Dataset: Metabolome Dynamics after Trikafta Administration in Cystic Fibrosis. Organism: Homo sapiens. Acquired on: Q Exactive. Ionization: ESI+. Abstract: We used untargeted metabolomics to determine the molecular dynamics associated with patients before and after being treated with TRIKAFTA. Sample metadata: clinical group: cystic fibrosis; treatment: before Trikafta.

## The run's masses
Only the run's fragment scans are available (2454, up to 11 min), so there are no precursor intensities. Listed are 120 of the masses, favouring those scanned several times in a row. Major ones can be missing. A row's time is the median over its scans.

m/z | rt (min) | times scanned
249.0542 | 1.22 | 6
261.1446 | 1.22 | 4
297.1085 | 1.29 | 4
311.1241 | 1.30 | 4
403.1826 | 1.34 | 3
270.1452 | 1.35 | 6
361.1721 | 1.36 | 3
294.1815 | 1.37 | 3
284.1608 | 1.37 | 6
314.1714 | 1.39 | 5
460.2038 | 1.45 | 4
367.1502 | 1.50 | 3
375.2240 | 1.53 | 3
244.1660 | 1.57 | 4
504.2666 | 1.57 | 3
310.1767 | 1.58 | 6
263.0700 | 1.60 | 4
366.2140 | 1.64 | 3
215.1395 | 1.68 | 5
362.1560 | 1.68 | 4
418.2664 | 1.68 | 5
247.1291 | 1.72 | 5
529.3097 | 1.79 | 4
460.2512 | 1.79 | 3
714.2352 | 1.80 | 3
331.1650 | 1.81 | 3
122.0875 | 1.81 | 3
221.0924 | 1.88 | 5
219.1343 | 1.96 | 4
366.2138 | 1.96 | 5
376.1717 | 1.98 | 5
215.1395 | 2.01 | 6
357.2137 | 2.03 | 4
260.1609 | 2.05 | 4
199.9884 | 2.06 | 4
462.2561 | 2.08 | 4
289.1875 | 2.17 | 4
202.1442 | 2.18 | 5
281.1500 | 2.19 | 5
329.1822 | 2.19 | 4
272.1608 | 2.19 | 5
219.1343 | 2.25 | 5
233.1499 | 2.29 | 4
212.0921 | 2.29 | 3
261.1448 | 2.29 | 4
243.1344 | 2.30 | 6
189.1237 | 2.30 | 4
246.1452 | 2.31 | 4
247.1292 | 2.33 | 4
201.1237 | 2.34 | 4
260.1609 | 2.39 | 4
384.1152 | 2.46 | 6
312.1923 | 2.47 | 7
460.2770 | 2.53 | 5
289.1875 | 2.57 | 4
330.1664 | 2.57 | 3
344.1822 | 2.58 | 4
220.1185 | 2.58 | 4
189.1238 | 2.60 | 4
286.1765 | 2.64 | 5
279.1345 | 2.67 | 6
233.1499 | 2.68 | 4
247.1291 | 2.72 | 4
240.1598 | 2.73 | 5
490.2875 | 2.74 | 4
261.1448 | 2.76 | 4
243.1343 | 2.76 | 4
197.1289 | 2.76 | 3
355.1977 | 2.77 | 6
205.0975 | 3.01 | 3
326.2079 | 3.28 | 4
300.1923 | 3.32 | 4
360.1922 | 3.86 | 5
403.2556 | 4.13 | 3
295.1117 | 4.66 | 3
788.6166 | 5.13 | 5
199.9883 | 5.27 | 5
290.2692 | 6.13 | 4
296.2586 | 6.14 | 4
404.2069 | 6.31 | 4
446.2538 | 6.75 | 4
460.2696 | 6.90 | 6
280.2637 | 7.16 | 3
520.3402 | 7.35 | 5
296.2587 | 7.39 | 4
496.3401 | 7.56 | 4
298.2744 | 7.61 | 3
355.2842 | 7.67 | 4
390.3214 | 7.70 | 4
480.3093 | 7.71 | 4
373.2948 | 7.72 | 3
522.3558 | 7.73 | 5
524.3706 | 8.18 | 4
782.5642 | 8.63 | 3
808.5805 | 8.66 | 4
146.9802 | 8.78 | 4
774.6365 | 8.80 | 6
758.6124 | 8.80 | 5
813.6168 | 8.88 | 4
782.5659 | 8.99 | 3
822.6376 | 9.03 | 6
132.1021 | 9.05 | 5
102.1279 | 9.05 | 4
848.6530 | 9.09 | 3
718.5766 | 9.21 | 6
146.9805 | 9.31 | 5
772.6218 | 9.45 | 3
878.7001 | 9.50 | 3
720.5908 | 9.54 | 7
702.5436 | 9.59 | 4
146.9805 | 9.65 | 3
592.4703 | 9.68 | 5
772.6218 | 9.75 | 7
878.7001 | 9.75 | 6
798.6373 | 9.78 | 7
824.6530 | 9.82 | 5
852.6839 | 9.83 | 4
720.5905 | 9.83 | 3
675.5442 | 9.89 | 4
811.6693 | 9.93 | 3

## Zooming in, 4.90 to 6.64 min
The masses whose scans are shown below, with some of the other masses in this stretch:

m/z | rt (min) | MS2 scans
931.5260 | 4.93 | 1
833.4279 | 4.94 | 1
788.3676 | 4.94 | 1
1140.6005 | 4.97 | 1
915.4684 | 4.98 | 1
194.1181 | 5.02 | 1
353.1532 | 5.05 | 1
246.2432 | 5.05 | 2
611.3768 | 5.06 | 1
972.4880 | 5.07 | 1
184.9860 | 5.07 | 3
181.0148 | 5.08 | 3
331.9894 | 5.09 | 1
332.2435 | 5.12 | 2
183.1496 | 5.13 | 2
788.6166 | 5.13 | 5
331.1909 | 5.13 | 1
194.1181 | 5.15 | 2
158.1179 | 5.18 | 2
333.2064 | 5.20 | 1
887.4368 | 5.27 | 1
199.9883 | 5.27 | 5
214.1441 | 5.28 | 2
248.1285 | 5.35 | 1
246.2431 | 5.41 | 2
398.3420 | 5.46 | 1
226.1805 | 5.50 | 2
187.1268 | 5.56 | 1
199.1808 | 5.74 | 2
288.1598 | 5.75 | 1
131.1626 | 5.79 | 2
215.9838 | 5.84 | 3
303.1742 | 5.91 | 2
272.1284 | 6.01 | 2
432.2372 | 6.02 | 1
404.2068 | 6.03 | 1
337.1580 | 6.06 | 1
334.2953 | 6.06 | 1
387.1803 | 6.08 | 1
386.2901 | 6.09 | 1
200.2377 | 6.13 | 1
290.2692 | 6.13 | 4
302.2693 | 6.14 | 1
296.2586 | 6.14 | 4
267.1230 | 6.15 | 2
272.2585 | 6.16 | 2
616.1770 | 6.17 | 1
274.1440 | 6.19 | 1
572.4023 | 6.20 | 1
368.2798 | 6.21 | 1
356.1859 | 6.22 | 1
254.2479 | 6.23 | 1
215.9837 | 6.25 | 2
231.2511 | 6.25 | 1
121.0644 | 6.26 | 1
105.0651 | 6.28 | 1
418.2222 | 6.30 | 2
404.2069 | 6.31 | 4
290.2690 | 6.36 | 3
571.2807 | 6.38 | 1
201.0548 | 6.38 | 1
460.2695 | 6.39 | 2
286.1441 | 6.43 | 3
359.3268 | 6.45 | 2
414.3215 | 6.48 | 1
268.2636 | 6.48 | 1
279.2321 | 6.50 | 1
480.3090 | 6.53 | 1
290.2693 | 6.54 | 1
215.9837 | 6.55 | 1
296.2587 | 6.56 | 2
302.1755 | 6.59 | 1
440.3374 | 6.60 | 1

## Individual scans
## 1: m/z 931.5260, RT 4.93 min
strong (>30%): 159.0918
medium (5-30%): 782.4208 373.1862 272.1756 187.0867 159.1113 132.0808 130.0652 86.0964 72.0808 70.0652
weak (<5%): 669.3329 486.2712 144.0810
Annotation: Likely formula C44H70N10O12 ([M+H]+, ion C44H71N10O12+). Estimated probability 0.96.
Peaks:
- 272.1756 C16H22N3O+
- 187.0867 C11H11N2O+
- 159.0918 C10H11N2+
- 144.0810 C10H10N+
- 132.0808 C9H10N+
- 130.0652 C9H8N+
- 86.0964 C5H12N+
- 72.0808 C4H10N+
- 70.0652 C4H8N+

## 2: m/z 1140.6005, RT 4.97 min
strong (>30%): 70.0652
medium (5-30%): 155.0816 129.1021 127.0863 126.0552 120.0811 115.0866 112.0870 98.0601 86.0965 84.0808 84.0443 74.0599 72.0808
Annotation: Low-mass fragments fit 155.0816 C7H11N2O2+, 129.1021 C6H13N2O+, 126.0552 C6H8NO2+, 120.0811 C8H10N+, 115.0866 C5H11N2O+, 112.0870 C5H10N3+, 98.0601 C5H8NO+, 86.0965 C5H12N+, 84.0808 C5H10N+, 84.0443 C4H6NO+, 74.0599 C3H8NO+, 72.0808 C4H10N+, 70.0652 C4H8N+. Commonly read as 84.0808 (lysine or pipecolate immonium), 70.0652 (proline immonium), though other structures fit.

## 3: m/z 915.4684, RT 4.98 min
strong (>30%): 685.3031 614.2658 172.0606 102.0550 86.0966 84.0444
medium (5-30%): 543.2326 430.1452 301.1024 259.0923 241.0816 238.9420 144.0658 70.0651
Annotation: Low-mass fragments fit 172.0606 C7H10NO4+, 144.0658 C6H10NO3+, 102.0550 C4H8NO2+, 86.0966 C5H12N+, 84.0444 C4H6NO+, 70.0651 C4H8N+. Commonly read as 86.0966 (leucine or isoleucine immonium), 84.0444 (glutamate or glutamine fragment), though other structures fit.

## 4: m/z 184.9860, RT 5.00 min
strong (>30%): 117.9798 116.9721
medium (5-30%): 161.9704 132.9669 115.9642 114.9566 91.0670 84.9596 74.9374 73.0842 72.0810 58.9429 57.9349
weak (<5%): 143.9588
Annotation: Likely inorganic or metal-containing ion. Estimated probability 0.80.

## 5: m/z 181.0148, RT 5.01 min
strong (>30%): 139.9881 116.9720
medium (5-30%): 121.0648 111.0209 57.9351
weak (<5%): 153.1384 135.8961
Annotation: Likely inorganic or metal-containing ion. Estimated probability 0.80.

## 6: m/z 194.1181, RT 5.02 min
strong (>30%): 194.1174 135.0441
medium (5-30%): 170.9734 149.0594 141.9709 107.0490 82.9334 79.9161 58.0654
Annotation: [M]+ of C11H16NO2; best candidate, uncertain: (4-carboxyphenyl)methyl-trimethylazanium, C[N+](C)(C)Cc1ccc(C(=O)O)cc1. Estimated probability 0.56.
Possible structures for C11H16NO2 [M]+ (probability):
- (4-carboxyphenyl)methyl-trimethylazanium, C[N+](C)(C)Cc1ccc(C(=O)O)cc1 (0.56)
- (3-carboxyphenyl)methyl-trimethylazanium, C[N+](C)(C)Cc1cccc(C(=O)O)c1 (0.06)
- other (0.38)
Peaks:
- 194.1174 precursor
- 149.0594 C9H9O2+ loss of C2H7N
- 135.0441 C8H7O2+ loss of C3H9N
- 107.0490 C7H7O+ loss of C4H9NO
- 58.0654 C3H8N+

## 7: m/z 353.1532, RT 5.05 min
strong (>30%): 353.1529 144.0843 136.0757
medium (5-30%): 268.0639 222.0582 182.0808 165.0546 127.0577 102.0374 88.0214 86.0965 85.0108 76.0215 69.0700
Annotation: Likely formula C17H24N2O4S ([M+H]+, ion C17H25N2O4S+). Estimated probability 0.97. Class: Carboxylic acids and derivatives.
Possible structures for C17H24N2O4S [M+H]+ (probability):
- CC(C)CC1NC(C(=O)NC(Cc2ccc(O)cc2)C(=O)O)CS1 (in silico) (0.09)
- CC(C)(C)C1NC(C(=O)NC(Cc2ccc(O)cc2)C(=O)O)CS1 (in silico) (0.03)
- other (0.88)
Peaks:
- 353.1529 precursor
- 268.0639 C12H14NO4S+ loss of C5H11N
- 222.0582 C11H12NO2S+
- 182.0808 C9H12NO3+
- 165.0546 C9H9O3+
- 144.0843 C7H14NS+
- 136.0757 C8H10NO+
- 127.0577 C7H11S+
- 102.0374 C4H8NS+
- 88.0214 C3H6NS+
- 86.0965 C5H12N+
- 85.0108 C4H5S+
- 76.0215 C2H6NS+
- 69.0700 C5H9+

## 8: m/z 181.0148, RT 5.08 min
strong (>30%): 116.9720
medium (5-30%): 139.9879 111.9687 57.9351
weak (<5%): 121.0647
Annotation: Likely inorganic or metal-containing ion. Estimated probability 0.80.

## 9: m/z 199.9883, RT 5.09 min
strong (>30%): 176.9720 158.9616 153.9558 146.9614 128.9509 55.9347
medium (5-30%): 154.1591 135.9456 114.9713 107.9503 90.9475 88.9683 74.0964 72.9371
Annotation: Likely inorganic or metal-containing ion. Estimated probability 0.80.

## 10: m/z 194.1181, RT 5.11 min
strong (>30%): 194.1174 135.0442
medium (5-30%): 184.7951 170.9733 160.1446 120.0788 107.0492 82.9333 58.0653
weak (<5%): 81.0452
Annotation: [M]+ of C11H16NO2; best candidate, uncertain: (4-carboxyphenyl)methyl-trimethylazanium, C[N+](C)(C)Cc1ccc(C(=O)O)cc1. Estimated probability 0.56.
Possible structures for C11H16NO2 [M]+ (probability):
- (4-carboxyphenyl)methyl-trimethylazanium, C[N+](C)(C)Cc1ccc(C(=O)O)cc1 (0.56)
- (3-carboxyphenyl)methyl-trimethylazanium, C[N+](C)(C)Cc1cccc(C(=O)O)c1 (0.06)
- other (0.38)
Peaks:
- 194.1174 precursor
- 135.0442 C8H7O2+ loss of C3H9N
- 107.0492 C7H7O+ loss of C4H9NO
- 58.0653 C3H8N+

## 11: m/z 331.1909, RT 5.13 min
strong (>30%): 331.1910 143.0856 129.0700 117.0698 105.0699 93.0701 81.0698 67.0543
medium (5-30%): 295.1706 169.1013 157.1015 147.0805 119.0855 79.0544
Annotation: The ion is C20H27O4+. Estimated probability 1.00.
Peaks:
- 331.1910 precursor
- 295.1706 C20H23O2+ loss of 2 H2O
- 169.1013 C13H13+
- 157.1015 C12H13+
- 147.0805 C10H11O+
- 143.0856 C11H11+
- 129.0700 C10H9+
- 119.0855 C9H11+
- 117.0698 C9H9+
- 105.0699 C8H9+
- 93.0701 C7H9+
- 81.0698 C6H9+
- 79.0544 C6H7+
- 67.0543 C5H7+

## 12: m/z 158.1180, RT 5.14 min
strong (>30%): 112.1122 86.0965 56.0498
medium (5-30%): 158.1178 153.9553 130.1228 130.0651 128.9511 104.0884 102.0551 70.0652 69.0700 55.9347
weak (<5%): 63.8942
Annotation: Likely formula C8H15NO2 ([M+H]+, ion C8H16NO2+). Estimated probability 0.85.
Possible structures for C8H15NO2 [M+H]+ (probability):
- 2-(ethenylamino)-4-methylpentanoic acid, C=CNC(CC(C)C)C(=O)O (0.12)
- 2-methyl-4-(2-methylpropyl)-1,3-oxazolidin-5-one, CC(C)CC1NC(C)OC1=O (0.04)
- other (0.84)
Peaks:
- 158.1178 precursor
- 130.1228 C7H16NO+ loss of CO
- 112.1122 C7H14N+ loss of CH2O2
- 102.0551 C4H8NO2+ loss of C4H8
- 86.0965 C5H12N+ loss of C3H4O2
- 70.0652 C4H8N+ loss of C4H8O2
- 69.0700 C5H9+ loss of C3H7NO2
- 56.0498 C3H6N+

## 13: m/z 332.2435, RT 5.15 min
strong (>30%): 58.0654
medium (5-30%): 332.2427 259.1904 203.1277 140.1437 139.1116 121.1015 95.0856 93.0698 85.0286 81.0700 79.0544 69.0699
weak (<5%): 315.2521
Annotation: Probably CAR 10:0;O, C17H33NO5, as [M+H]+. This scan alone may not settle the call. Estimated probability 0.85.
Peaks:
- 332.2427 precursor
- 259.1904 C14H27O4+ loss of C3H7NO
- 203.1277 C10H19O4+
- 140.1437 C9H18N+
- 139.1116 C9H15O+
- 121.1015 C9H13+
- 95.0856 C7H11+
- 93.0698 C7H9+
- 85.0286 C4H5O2+
- 81.0700 C6H9+
- 79.0544 C6H7+
- 69.0699 C5H9+
- 58.0654 C3H8N+

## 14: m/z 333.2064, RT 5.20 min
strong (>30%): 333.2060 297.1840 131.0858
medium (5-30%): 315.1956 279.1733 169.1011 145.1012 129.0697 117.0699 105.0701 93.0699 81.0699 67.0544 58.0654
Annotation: The ion is C20H29O4+. Estimated probability 1.00.
Peaks:
- 333.2060 precursor
- 315.1956 C20H27O3+ loss of H2O
- 297.1840 C20H25O2+ loss of 2 H2O
- 169.1011 C13H13+
- 145.1012 C11H13+
- 131.0858 C10H11+
- 129.0697 C10H9+
- 117.0699 C9H9+
- 105.0701 C8H9+
- 93.0699 C7H9+
- 81.0699 C6H9+
- 67.0544 C5H7+

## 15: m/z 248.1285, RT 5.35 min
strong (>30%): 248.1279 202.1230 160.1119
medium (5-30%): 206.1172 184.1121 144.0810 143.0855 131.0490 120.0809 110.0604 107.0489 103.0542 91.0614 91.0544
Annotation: Likely formula C14H17NO3 ([M+H]+, ion C14H18NO3+). Estimated probability 0.98.
Possible structures for C14H17NO3 [M+H]+ (probability):
- 2-(4-oxopent-2-en-2-ylamino)-3-phenylpropanoic acid, CC(=O)C=C(C)NC(Cc1ccccc1)C(=O)O (0.44)
- other (0.56)
Peaks:
- 248.1279 precursor
- 206.1172 C12H16NO2+ loss of C2H2O
- 202.1230 C13H16NO+ loss of CH2O2
- 184.1121 C13H14N+ loss of CH2O2 + H2O
- 160.1119 C11H14N+ loss of C3H4O3
- 144.0810 C10H10N+
- 143.0855 C11H11+
- 131.0490 C9H7O+
- 120.0809 C8H10N+
- 110.0604 C6H8NO+
- 107.0489 C7H7O+
- 103.0542 C8H7+
- 91.0544 C7H7+

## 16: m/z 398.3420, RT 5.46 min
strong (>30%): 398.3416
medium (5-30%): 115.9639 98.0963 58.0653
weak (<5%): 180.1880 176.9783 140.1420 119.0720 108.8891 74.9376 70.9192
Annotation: Ion formula probably C27H44NO+.

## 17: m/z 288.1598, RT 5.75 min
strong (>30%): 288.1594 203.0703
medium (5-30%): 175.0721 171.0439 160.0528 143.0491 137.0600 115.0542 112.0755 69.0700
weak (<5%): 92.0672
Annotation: The ion is C17H22NO3+. Estimated probability 1.00.
Peaks:
- 288.1594 precursor
- 203.0703 C12H11O3+ loss of C5H11N
- 171.0439 C11H7O2+
- 143.0491 C10H7O+
- 137.0600 C8H9O2+
- 115.0542 C9H7+
- 112.0755 C6H10NO+
- 69.0700 C5H9+

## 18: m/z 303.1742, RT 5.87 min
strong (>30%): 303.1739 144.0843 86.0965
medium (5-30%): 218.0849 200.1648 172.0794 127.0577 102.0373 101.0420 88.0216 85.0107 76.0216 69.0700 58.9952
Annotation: Likely formula C14H26N2O3S ([M+H]+, ion C14H27N2O3S+). Estimated probability 0.92.
Peaks:
- 303.1739 precursor
- 218.0849 C9H16NO3S+ loss of C5H11N
- 200.1648 C11H22NO2+
- 172.0794 C8H14NOS+
- 144.0843 C7H14NS+
- 127.0577 C7H11S+
- 102.0373 C4H8NS+
- 101.0420 C5H9S+
- 88.0216 C3H6NS+
- 86.0965 C5H12N+
- 85.0107 C4H5S+
- 76.0216 C2H6NS+
- 69.0700 C5H9+
- 58.9952 C2H3S+

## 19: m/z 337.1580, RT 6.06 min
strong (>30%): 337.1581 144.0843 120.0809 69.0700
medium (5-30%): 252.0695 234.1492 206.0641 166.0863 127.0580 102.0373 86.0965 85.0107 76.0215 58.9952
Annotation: Likely formula C17H24N2O3S ([M+H]+, ion C17H25N2O3S+). Estimated probability 0.92.
Possible structures for C17H24N2O3S [M+H]+ (probability):
- CC(C)CC1NC(C(=O)NC(Cc2ccccc2)C(=O)O)CS1 (in silico) (0.15)
- other (0.85)
Peaks:
- 337.1581 precursor
- 252.0695 C12H14NO3S+ loss of C5H11N
- 234.1492 C14H20NO2+
- 206.0641 C11H12NOS+
- 166.0863 C9H12NO2+
- 144.0843 C7H14NS+
- 127.0580 C7H11S+
- 120.0809 C8H10N+
- 102.0373 C4H8NS+
- 86.0965 C5H12N+
- 85.0107 C4H5S+
- 76.0215 C2H6NS+
- 69.0700 C5H9+
- 58.9952 C2H3S+

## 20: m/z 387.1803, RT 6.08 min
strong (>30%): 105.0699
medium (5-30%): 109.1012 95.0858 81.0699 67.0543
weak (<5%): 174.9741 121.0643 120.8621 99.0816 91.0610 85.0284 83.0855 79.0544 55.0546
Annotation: Ion formula probably C22H27O6+. Estimated probability 0.80.
Peaks:
- 109.1012 C8H13+
- 105.0699 C8H9+
- 95.0858 C7H11+
- 85.0284 C4H5O2+
- 83.0855 C6H11+
- 81.0699 C6H9+
- 67.0543 C5H7+
- 55.0546 C4H7+

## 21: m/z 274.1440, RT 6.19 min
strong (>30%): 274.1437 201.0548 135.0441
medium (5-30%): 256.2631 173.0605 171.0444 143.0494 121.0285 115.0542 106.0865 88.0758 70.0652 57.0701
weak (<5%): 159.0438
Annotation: Putatively Piperlonguminine (C16H19NO3, [M+H]+): CC(C)CNC(=O)C=CC=Cc1ccc2c(c1)OCO2.
Peaks:
- 274.1437 precursor
- 201.0548 C12H9O3+ from *C(=O)C=CC=Cc1ccc2c(c1)OCO2
- 173.0605 C11H9O2+ from *C=CC=Cc1ccc2c(c1)OCO2
- 171.0444 C11H7O2+
- 159.0438 C10H7O2+
- 143.0494 C10H7O+
- 135.0441 C8H7O2+
- 115.0542 C9H7+
- 57.0701 C4H9+ from *CC(C)C

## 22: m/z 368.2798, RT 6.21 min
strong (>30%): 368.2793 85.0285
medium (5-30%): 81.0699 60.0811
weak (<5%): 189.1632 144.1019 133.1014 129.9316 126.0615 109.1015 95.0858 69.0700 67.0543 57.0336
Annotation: The ion is C21H38NO4+. Estimated probability 1.00.
Peaks:
- 368.2793 precursor
- 95.0858 C7H11+
- 85.0285 C4H5O2+
- 81.0699 C6H9+
- 60.0811 C3H10N+
- 57.0336 C3H5O+

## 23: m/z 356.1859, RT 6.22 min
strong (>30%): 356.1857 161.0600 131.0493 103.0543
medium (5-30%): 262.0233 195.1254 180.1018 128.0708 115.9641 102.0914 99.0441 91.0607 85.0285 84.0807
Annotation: The ion is C21H26NO4+. Estimated probability 1.00.
Peaks:
- 356.1857 precursor
- 195.1254 C11H17NO2+•
- 180.1018 C10H14NO2+
- 161.0600 C10H9O2+
- 131.0493 C9H7O+
- 128.0708 C6H10NO2+
- 103.0543 C8H7+
- 102.0914 C5H12NO+
- 99.0441 C5H7O2+
- 85.0285 C4H5O2+
- 84.0807 C5H10N+

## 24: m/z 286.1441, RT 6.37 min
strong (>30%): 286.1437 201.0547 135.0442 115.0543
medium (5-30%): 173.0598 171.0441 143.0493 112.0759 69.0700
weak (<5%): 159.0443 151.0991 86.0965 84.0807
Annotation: [M+H]+, C17H19NO3, C(=CC=CC(=O)N1CCCCC1)c1ccc2c(c1)OCO2, Piperine [level 2].
Peaks:
- 286.1437 precursor
- 201.0547 C12H9O3+ from *C(=O)C=CC=Cc1ccc2c(c1)OCO2
- 173.0598 C11H9O2+ from *C=CC=Cc1ccc2c(c1)OCO2
- 171.0441 C11H7O2+
- 159.0443 C10H7O2+
- 143.0493 C10H7O+
- 135.0442 C8H7O2+
- 115.0543 C9H7+
- 112.0759 C6H10NO+ from *C(=O)N1CCCCC1
- 86.0965 C5H12N+ from *N1CCCCC1
- 84.0807 C5H10N+ tetrahydropyridinium (piperidine type)
- 69.0700 C5H9+

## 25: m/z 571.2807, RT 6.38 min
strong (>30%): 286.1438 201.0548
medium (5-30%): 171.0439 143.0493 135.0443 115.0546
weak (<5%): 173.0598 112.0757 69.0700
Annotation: Comes out with scan 24, and together they fit one molecule, C17H19NO3, as [M+H]+ there and [2M+H]+ here. So this ion is probably C34H39N2O6+.
Peaks:
- 286.1438 C17H20NO3+
- 201.0548 C12H9O3+
- 171.0439 C11H7O2+
- 143.0493 C10H7O+
- 135.0443 C8H7O2+
- 115.0546 C9H7+
- 69.0700 C5H9+

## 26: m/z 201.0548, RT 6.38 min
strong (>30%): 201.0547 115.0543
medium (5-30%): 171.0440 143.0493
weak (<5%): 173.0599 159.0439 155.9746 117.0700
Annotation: The ion is C12H9O3+. Estimated probability 1.00.
Peaks:
- 201.0547 precursor
- 173.0599 C11H9O2+ loss of CO
- 171.0440 C11H7O2+ loss of CH2O
- 159.0439 C10H7O2+ loss of C2H2O
- 143.0493 C10H7O+ loss of C2H2O2
- 117.0700 C9H9+ loss of C3O3
- 115.0543 C9H7+ loss of C3H2O3

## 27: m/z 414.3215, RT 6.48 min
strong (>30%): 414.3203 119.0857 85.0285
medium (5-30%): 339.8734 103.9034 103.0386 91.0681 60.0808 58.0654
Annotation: Level 3: CAR 16:1;O | C23H43NO5 | [M+H]+. The places of the oxygens and of any double bond are not determined.
Peaks:
- 414.3203 precursor
- 119.0857 C9H11+
- 103.0386 C4H7O3+
- 85.0285 C4H5O2+
- 60.0808 C3H10N+
- 58.0654 C3H8N+

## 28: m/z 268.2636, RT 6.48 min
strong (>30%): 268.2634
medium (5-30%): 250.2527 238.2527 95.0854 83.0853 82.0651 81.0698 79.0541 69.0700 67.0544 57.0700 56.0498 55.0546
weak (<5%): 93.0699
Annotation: The ion is C17H34NO+. Estimated probability 1.00.
Peaks:
- 268.2634 precursor
- 250.2527 C17H32N+ loss of H2O
- 238.2527 C16H32N+ loss of CH2O
- 95.0854 C7H11+
- 93.0699 C7H9+
- 83.0853 C6H11+
- 82.0651 C5H8N+
- 81.0698 C6H9+
- 79.0541 C6H7+
- 69.0700 C5H9+
- 67.0544 C5H7+
- 57.0700 C4H9+
- 56.0498 C3H6N+
- 55.0546 C4H7+

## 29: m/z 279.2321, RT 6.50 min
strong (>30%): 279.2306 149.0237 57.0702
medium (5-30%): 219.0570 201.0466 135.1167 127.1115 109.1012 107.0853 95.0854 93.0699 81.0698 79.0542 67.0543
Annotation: The ion is C18H31O2+. Estimated probability 1.00.
Peaks:
- 279.2306 precursor
- 135.1167 C10H15+
- 127.1115 C8H15O+
- 109.1012 C8H13+
- 107.0853 C8H11+
- 95.0854 C7H11+
- 93.0699 C7H9+
- 81.0698 C6H9+
- 79.0542 C6H7+
- 67.0543 C5H7+
- 57.0702 C4H9+

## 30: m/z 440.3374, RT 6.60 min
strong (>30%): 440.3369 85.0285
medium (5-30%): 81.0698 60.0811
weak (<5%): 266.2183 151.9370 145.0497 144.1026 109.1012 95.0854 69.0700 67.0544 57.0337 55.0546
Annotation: CAR 18:2;O, C25H45NO5, [M+H]+; acylcarnitine by its class-specific fragments.
Peaks:
- 440.3369 precursor
- 95.0854 C7H11+
- 85.0285 C4H5O2+
- 81.0698 C6H9+
- 67.0544 C5H7+
- 60.0811 C3H10N+

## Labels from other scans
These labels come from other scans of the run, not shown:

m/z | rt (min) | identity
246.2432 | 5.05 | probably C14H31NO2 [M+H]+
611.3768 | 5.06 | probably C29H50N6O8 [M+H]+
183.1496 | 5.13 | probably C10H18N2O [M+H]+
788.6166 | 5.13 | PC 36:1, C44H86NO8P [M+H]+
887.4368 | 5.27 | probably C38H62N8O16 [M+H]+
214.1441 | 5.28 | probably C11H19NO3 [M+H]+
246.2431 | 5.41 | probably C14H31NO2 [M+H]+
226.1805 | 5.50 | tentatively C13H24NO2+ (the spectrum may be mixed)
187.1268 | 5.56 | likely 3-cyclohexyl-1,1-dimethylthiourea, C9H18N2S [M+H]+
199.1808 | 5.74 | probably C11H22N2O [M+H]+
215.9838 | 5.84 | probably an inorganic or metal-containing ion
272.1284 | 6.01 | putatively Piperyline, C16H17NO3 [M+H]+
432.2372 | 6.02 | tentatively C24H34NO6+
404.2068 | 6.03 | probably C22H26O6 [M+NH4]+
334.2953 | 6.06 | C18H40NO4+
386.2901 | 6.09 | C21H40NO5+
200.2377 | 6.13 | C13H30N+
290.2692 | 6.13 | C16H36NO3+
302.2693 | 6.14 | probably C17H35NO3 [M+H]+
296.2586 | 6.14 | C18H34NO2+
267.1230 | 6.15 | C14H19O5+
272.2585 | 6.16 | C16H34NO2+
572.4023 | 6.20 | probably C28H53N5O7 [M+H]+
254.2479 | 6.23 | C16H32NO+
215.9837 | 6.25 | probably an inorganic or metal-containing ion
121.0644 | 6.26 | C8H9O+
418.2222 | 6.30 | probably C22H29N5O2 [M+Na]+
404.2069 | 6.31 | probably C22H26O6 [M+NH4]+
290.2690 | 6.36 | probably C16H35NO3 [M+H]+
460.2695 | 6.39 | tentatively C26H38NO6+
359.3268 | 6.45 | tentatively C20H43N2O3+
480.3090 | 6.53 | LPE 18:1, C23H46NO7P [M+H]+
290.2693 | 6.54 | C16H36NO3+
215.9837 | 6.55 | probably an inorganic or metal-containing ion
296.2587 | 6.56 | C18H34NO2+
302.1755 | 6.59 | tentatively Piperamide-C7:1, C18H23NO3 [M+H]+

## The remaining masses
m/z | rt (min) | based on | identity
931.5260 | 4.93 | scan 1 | probably C44H70N10O12 [M+H]+
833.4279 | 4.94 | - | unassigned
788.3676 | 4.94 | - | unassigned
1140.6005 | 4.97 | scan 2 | unassigned
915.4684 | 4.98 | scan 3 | unassigned
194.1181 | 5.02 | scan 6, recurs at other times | tentatively (4-carboxyphenyl)methyl-trimethylazanium, C11H16NO2 [M]+, usually a lab contaminant (perhaps background, or a peak's tail)
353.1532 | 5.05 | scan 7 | probably C17H24N2O4S [M+H]+
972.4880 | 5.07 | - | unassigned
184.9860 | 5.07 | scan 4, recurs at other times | probably an inorganic or metal-containing ion (perhaps background, or a peak's tail)
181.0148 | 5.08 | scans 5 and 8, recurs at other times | probably an inorganic or metal-containing ion (perhaps background, or a peak's tail)
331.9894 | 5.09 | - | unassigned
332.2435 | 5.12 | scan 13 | likely CAR 10:0;O, C17H33NO5 [M+H]+
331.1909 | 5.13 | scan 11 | C20H27O4+
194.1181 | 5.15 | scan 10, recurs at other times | tentatively (4-carboxyphenyl)methyl-trimethylazanium, C11H16NO2 [M]+, usually a lab contaminant (perhaps background, or a peak's tail)
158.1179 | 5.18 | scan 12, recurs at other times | probably C8H15NO2 [M+H]+ (perhaps background, or a peak's tail)
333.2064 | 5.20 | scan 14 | C20H29O4+
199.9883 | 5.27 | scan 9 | probably an inorganic or metal-containing ion
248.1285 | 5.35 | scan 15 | probably C14H17NO3 [M+H]+
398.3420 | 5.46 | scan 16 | tentatively C27H44NO+
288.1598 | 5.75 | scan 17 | C17H22NO3+
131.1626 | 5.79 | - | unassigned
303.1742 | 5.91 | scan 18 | probably C14H26N2O3S [M+H]+
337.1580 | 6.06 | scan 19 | probably C17H24N2O3S [M+H]+
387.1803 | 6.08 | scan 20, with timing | probably [M+H]+ of the molecule that gives 404.2068 (C22H26O6)
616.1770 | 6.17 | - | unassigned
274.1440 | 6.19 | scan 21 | putatively Piperlonguminine, C16H19NO3 [M+H]+
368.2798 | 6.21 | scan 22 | C21H38NO4+
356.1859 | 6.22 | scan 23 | C21H26NO4+
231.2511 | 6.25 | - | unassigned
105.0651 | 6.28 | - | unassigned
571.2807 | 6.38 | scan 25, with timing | probably [2M+H]+ of the molecule that gives 286.1441 (putatively Piperine)
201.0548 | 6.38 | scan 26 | C12H9O3+
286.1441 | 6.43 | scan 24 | putatively Piperine, C17H19NO3 [M+H]+
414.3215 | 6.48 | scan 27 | CAR 16:1;O, C23H43NO5 [M+H]+
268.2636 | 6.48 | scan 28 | C17H34NO+
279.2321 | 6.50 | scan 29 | C18H31O2+
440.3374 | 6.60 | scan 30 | CAR 18:2;O, C25H45NO5 [M+H]+

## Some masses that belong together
- At 6.03 min, 2 masses probably come from one molecule, C22H26O6: 404.2068 [M+NH4]+ and 387.1803 [M+H]+.
- At 6.43 min, 2 masses probably come from one molecule, putatively Piperine (C17H19NO3): 286.1441 [M+H]+ and 571.2807 [2M+H]+.